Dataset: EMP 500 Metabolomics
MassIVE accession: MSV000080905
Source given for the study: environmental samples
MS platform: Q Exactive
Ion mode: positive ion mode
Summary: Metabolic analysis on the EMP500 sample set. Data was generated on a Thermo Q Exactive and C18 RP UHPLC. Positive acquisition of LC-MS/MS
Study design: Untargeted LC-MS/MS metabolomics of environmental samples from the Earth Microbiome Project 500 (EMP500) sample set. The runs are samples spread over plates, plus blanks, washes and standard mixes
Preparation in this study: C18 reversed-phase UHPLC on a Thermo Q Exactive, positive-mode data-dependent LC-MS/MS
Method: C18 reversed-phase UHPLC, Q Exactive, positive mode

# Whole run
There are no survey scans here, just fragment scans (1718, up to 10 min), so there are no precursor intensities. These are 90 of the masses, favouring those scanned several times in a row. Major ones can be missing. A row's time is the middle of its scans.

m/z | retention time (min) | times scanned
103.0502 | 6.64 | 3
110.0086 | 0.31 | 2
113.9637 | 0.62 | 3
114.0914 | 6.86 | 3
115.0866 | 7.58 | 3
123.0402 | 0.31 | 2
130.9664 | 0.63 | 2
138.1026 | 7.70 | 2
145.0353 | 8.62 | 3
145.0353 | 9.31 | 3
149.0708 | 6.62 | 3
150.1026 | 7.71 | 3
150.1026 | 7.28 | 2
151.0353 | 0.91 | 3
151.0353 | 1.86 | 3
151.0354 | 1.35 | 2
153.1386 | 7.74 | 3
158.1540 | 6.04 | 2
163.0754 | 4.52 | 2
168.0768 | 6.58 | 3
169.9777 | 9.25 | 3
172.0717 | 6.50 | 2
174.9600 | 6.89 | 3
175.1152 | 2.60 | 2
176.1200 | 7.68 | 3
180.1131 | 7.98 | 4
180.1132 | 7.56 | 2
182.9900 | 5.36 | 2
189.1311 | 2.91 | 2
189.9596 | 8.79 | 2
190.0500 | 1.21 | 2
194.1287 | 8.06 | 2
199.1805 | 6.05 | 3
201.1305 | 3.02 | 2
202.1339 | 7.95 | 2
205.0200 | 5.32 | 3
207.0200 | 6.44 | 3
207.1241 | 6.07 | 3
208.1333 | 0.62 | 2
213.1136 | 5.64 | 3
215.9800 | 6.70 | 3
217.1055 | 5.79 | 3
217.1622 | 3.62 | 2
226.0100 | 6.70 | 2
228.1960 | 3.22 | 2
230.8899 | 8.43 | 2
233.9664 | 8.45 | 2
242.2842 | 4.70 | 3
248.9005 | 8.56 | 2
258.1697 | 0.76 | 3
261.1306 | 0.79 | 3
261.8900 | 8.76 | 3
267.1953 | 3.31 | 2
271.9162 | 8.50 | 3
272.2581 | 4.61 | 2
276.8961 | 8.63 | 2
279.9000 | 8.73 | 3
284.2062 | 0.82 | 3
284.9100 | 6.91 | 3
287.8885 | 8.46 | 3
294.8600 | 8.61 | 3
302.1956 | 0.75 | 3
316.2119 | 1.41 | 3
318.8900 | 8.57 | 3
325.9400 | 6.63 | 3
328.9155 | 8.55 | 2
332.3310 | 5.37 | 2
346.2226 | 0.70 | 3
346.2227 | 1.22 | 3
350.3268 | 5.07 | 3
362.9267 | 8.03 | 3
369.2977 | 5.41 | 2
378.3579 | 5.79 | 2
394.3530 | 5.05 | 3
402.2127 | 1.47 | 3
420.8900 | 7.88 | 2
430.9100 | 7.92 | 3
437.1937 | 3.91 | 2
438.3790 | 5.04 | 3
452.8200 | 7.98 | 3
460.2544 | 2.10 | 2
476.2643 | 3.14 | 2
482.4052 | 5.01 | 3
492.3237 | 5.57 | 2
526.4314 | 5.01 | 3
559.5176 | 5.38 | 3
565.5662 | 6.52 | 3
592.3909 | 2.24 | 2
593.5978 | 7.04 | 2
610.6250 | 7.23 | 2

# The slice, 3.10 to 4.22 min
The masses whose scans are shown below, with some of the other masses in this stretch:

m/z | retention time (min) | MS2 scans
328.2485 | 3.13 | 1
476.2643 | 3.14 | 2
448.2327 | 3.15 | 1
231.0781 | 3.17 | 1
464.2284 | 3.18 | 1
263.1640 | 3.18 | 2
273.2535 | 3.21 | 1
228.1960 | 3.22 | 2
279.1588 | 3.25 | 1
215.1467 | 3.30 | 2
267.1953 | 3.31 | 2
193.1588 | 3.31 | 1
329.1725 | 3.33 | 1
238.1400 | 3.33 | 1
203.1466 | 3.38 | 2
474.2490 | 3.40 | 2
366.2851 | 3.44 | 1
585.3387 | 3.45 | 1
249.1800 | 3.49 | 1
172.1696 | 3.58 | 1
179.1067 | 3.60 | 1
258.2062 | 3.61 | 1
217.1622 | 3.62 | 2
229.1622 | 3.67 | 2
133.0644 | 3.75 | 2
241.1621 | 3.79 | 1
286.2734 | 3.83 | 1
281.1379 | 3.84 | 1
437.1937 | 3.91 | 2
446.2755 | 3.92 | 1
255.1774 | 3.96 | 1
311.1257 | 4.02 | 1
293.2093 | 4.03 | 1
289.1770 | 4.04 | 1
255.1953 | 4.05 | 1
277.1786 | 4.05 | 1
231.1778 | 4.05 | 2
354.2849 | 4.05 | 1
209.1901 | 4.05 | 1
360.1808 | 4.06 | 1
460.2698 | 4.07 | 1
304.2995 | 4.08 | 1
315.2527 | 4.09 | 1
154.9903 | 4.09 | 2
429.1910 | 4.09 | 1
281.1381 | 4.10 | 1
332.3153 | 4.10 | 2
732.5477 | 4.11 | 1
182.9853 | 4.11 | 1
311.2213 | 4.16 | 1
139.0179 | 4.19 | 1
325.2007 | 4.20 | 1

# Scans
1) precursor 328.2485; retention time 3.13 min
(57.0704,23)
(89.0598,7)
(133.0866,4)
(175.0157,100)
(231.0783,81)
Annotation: Best ion formula, uncertain: C18H34NO4+. Some main peaks are unassigned, so the spectrum may be mixed.

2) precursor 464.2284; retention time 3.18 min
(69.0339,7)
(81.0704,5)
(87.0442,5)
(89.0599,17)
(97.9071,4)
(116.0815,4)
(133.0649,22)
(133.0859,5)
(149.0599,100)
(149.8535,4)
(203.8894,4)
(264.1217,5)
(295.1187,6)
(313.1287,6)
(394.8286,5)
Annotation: By mass alone: 89.0599 C4H9O2+, 69.0339 C4H5O+. Often a marker: 89.0599 (polyethylene glycol unit); isomers are possible. Ranked ion formulas (unconfirmed): C24H34NO8+ 0.41.

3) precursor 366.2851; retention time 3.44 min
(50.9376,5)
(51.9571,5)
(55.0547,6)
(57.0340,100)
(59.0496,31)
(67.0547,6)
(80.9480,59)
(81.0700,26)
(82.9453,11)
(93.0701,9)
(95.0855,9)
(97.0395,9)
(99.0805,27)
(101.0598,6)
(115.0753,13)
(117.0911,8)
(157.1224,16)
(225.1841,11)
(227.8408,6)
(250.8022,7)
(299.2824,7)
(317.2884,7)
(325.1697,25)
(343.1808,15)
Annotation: Ion C18H40NO6+, likely [M+NH4]+ of C18H36O6; structure open. A better scan would help confirm this.
Possible structures for C18H36O6 [M+NH4]+ (probability):
  C=CCOCC(C)OCC(C)OCC(C)OCC(C)OCC(C)O (31%)
  C=CCOC(C)COC(C)COC(C)COC(C)COC(C)CO (14%)
  CC1COC(C)COC(C)COC(C)COC(C)COC(C)CO1 (13%)
  not listed (42%)
Fragment ions:
  m/z 157.1224 C9H17O2+
  m/z 117.0911 C6H13O2+
  m/z 115.0753 C6H11O2+
  m/z 101.0598 C5H9O2+
  m/z 99.0805 C6H11O+
  m/z 95.0855 C7H11+
  m/z 93.0701 C7H9+
  m/z 81.0700 C6H9+
  m/z 67.0547 C5H7+
  m/z 59.0496 C3H7O+
  m/z 57.0340 C3H5O+
  m/z 55.0547 C4H7+

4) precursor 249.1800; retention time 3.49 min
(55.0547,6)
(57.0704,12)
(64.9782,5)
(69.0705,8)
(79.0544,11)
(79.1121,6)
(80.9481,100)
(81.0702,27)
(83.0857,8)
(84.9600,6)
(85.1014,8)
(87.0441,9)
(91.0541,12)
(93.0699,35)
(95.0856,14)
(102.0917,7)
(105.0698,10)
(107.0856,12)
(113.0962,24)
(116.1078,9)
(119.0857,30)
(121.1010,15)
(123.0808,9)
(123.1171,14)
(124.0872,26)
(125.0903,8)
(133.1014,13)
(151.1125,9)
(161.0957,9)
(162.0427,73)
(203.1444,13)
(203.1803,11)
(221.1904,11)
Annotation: By mass alone: 116.1078 C6H14NO+, 102.0917 C5H12NO+, 87.0441 C4H7O2+, 85.1014 C6H13+, 83.0857 C6H11+, 69.0705 C5H9+, 57.0704 C4H9+, 55.0547 C4H7+.

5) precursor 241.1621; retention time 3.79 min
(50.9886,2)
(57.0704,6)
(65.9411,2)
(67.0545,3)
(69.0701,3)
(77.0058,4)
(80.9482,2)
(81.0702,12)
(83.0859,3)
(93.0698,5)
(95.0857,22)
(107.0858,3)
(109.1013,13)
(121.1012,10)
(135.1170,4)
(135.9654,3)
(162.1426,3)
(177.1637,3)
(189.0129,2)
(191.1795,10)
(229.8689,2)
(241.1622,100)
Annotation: Ion C14H25OS+, likely [M+H]+ of C14H24OS; structure open.
Fragment ions:
  m/z 241.1622 C14H25OS+ precursor
  m/z 191.1795 C14H23+ loss of H2OS
  m/z 177.1637 C13H21+ loss of CH4OS
  m/z 135.1170 C10H15+
  m/z 121.1012 C9H13+
  m/z 109.1013 C8H13+
  m/z 107.0858 C8H11+
  m/z 95.0857 C7H11+
  m/z 93.0698 C7H9+
  m/z 83.0859 C6H11+
  m/z 81.0702 C6H9+
  m/z 77.0058 C2H5OS+
  m/z 69.0701 C5H9+
  m/z 67.0545 C5H7+
  m/z 57.0704 C4H9+

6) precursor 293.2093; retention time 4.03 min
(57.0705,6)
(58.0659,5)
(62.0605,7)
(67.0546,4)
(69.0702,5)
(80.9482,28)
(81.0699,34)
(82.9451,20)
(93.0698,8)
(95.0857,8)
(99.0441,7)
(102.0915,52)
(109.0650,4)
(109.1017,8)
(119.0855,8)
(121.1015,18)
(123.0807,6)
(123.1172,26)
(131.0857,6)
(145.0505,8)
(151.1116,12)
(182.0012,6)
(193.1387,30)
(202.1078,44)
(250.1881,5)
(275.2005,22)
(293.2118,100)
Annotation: Ion formula C18H29O3+; adduct and structure open. A better scan would help confirm this.

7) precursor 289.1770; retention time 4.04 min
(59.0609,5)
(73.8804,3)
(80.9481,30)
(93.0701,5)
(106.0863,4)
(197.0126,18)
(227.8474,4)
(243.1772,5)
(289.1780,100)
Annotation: By mass alone: 106.0863 C4H12NO2+, 93.0701 C7H9+, 59.0609 C2H7N2+.

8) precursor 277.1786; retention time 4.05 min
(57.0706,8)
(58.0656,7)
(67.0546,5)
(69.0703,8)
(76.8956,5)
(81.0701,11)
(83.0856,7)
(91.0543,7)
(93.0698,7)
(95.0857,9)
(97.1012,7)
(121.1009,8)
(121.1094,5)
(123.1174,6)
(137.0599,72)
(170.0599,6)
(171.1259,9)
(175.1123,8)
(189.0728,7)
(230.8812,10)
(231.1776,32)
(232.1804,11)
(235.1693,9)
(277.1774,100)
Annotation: Neutral losses: C2H2O to 235.1693. By mass alone: 123.1174 C9H15+, 121.1009 C9H13+, 97.1012 C7H13+, 95.0857 C7H11+, 93.0698 C7H9+, 91.0543 C7H7+, 83.0856 C6H11+, 81.0701 C6H9+, 69.0703 C5H9+, 67.0546 C5H7+, 58.0656 C3H8N+, 57.0706 C4H9+.

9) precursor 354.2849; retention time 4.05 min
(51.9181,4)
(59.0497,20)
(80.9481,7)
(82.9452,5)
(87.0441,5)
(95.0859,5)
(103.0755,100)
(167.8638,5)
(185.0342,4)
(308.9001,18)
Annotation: Ion C17H40NO6+, likely [M+NH4]+ of C17H36O6; structure open. Likely class: Organooxygen compounds.
Possible structures for C17H36O6 [M+NH4]+ (probability):
  CCCCCCOCCOCCOCCOCCOCCOC (15%)
  not listed (85%)
Fragment ions:
  m/z 103.0755 C5H11O2+
  m/z 95.0859 C7H11+
  m/z 87.0441 C4H7O2+
  m/z 59.0497 C3H7O+

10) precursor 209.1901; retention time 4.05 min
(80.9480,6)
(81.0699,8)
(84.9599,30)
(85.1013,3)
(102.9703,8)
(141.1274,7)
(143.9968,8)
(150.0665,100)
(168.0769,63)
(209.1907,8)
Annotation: Ion formula C14H25O+; adduct and structure open. A better scan would help confirm this. Some main peaks are unassigned, so the spectrum may be mixed.

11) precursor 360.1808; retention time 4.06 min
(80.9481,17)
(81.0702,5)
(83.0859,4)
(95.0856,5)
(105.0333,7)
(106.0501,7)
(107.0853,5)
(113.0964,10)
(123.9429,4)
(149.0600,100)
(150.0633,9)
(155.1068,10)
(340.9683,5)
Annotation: Best ion formula, uncertain: C20H26NO5+.
Fragment ions:
  m/z 155.1068 C9H15O2+
  m/z 149.0600 C9H9O2+
  m/z 113.0964 C7H13O+
  m/z 107.0853 C8H11+
  m/z 106.0501 C3H8NO3+
  m/z 105.0333 C7H5O+
  m/z 95.0856 C7H11+
  m/z 81.0702 C6H9+

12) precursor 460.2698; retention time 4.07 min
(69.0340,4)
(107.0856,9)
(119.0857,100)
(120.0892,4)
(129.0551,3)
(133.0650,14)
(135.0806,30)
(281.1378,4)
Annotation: Ion C26H38NO6+, likely [M+NH4]+ of C26H34O6; structure open. A better scan would help confirm this.
Fragment ions:
  m/z 135.0806 C9H11O+
  m/z 133.0650 C9H9O+
  m/z 119.0857 C9H11+
  m/z 107.0856 C8H11+
  m/z 69.0340 C4H5O+

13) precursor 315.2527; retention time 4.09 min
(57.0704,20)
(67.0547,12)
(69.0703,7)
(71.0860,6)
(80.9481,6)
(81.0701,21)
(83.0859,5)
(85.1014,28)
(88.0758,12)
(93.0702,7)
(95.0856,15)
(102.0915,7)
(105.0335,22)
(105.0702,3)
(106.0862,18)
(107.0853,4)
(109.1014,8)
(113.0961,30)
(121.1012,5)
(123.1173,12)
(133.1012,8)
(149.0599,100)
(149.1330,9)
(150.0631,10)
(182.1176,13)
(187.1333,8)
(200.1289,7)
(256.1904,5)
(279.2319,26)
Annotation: Ion formula C18H35O4+; adduct and structure open.
Fragment ions:
  m/z 279.2319 C18H31O2+ loss of 2 H2O
  m/z 187.1333 C10H19O3+
  m/z 149.1330 C11H17+
  m/z 133.1012 C10H13+
  m/z 123.1173 C9H15+
  m/z 121.1012 C9H13+
  m/z 113.0961 C7H13O+
  m/z 109.1014 C8H13+
  m/z 105.0335 C7H5O+
  m/z 95.0856 C7H11+
  m/z 93.0702 C7H9+
  m/z 85.1014 C6H13+
  m/z 83.0859 C6H11+
  m/z 81.0701 C6H9+
  m/z 71.0860 C5H11+
  m/z 69.0703 C5H9+
  m/z 67.0547 C5H7+
  m/z 57.0704 C4H9+

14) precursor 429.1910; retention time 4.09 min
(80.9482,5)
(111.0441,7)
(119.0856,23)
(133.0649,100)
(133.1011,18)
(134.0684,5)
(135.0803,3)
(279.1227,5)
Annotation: Best ion formula, uncertain: C24H29O7+.
Fragment ions:
  m/z 279.1227 C15H19O5+
  m/z 133.1011 C10H13+
  m/z 133.0649 C9H9O+
  m/z 119.0856 C9H11+
  m/z 111.0441 C6H7O2+

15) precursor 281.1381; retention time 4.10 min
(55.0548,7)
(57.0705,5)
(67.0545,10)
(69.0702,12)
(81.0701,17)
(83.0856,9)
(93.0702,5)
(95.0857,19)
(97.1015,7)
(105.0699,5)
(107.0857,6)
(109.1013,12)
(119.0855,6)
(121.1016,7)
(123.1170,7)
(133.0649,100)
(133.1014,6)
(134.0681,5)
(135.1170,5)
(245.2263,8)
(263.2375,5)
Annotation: Ion C15H21O5+, likely [M+H]+ of C15H20O5; structure open.
Fragment ions:
  m/z 135.1170 C10H15+
  m/z 133.1014 C10H13+
  m/z 133.0649 C9H9O+
  m/z 123.1170 C9H15+
  m/z 121.1016 C9H13+
  m/z 119.0855 C9H11+
  m/z 109.1013 C8H13+
  m/z 107.0857 C8H11+
  m/z 105.0699 C8H9+
  m/z 97.1015 C7H13+
  m/z 95.0857 C7H11+
  m/z 93.0702 C7H9+
  m/z 83.0856 C6H11+
  m/z 81.0701 C6H9+
  m/z 69.0702 C5H9+
  m/z 67.0545 C5H7+
  m/z 57.0705 C4H9+
  m/z 55.0548 C4H7+

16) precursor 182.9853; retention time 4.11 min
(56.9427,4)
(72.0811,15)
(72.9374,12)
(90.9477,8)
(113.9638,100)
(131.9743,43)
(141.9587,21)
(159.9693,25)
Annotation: Reads as inorganic or metal-containing ion.

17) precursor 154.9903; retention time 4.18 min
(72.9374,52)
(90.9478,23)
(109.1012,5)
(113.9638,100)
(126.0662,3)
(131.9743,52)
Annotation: Reads as inorganic or metal-containing ion.

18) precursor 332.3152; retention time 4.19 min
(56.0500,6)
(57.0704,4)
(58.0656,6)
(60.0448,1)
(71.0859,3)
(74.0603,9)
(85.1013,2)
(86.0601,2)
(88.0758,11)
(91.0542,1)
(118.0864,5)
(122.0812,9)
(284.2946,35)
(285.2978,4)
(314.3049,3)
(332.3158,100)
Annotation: Best ion formula, uncertain: C19H42NO3+.
Possible structures for C19H42NO3 [M]+ (probability):
  CCCCCCCCCCCCCCC[N+](O)(CCO)CCO (in silico) (14%)
  not listed (86%)
Fragment ions:
  m/z 332.3158 C19H42NO3+ precursor
  m/z 314.3049 C19H40NO2+ loss of H2O
  m/z 284.2946 C18H38NO+ loss of CH4O2
  m/z 122.0812 C4H12NO3+
  m/z 118.0864 C5H12NO2+
  m/z 88.0758 C4H10NO+
  m/z 86.0601 C4H8NO+
  m/z 85.1013 C6H13+
  m/z 74.0603 C3H8NO+
  m/z 71.0859 C5H11+
  m/z 58.0656 C3H8N+
  m/z 57.0704 C4H9+
  m/z 56.0500 C3H6N+

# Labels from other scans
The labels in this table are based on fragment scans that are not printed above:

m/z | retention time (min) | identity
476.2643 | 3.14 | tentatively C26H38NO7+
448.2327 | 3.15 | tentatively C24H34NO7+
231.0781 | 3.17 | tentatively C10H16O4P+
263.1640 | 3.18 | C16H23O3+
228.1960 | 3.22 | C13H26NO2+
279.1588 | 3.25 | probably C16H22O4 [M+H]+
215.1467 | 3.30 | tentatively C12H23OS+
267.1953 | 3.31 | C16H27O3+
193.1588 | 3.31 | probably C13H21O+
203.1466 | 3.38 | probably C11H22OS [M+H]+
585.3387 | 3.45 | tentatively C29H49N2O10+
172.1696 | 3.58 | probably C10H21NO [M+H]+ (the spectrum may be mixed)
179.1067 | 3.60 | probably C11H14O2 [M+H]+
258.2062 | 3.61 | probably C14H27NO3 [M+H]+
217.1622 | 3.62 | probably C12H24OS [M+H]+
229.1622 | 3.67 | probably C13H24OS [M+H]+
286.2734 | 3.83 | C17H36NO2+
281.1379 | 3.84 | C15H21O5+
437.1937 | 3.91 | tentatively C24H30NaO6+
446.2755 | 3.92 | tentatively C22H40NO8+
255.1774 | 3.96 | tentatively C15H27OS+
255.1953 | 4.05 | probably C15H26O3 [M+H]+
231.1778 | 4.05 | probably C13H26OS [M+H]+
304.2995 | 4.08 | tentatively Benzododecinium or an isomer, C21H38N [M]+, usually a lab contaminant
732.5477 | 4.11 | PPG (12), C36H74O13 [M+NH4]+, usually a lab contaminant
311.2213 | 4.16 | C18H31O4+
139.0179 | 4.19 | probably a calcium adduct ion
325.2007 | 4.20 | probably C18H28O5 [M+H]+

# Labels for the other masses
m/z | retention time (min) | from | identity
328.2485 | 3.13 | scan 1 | tentatively C18H34NO4+ (the spectrum may be mixed)
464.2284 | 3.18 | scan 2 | unassigned
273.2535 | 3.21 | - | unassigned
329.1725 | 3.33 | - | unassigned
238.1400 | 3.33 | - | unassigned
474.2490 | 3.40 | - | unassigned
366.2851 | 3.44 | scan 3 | probably C18H36O6 [M+NH4]+
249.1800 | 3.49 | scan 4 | unassigned
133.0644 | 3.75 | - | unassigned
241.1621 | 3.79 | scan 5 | probably C14H24OS [M+H]+
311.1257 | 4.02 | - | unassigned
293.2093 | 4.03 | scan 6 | probably C18H29O3+
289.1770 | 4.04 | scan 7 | unassigned
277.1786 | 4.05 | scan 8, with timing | probably [M+Na]+ of the molecule that gives 255.1953 (C15H26O3)
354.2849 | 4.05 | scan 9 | probably C17H36O6 [M+NH4]+
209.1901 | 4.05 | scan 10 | probably C14H25O+ (the spectrum may be mixed)
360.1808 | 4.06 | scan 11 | tentatively C20H26NO5+
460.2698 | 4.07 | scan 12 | probably C26H34O6 [M+NH4]+
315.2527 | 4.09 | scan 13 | C18H35O4+
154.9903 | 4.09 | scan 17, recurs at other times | probably an inorganic or metal-containing ion (perhaps background, or a peak's tail)
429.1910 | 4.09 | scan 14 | tentatively C24H29O7+
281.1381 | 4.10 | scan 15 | probably C15H20O5 [M+H]+
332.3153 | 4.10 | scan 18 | tentatively C19H42NO3+
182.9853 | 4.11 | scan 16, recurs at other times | probably an inorganic or metal-containing ion (perhaps background, or a peak's tail)

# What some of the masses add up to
- At 4.05 min, 2 masses probably come from one molecule, C15H26O3: 255.1953 [M+H]+ and 277.1786 [M+Na]+.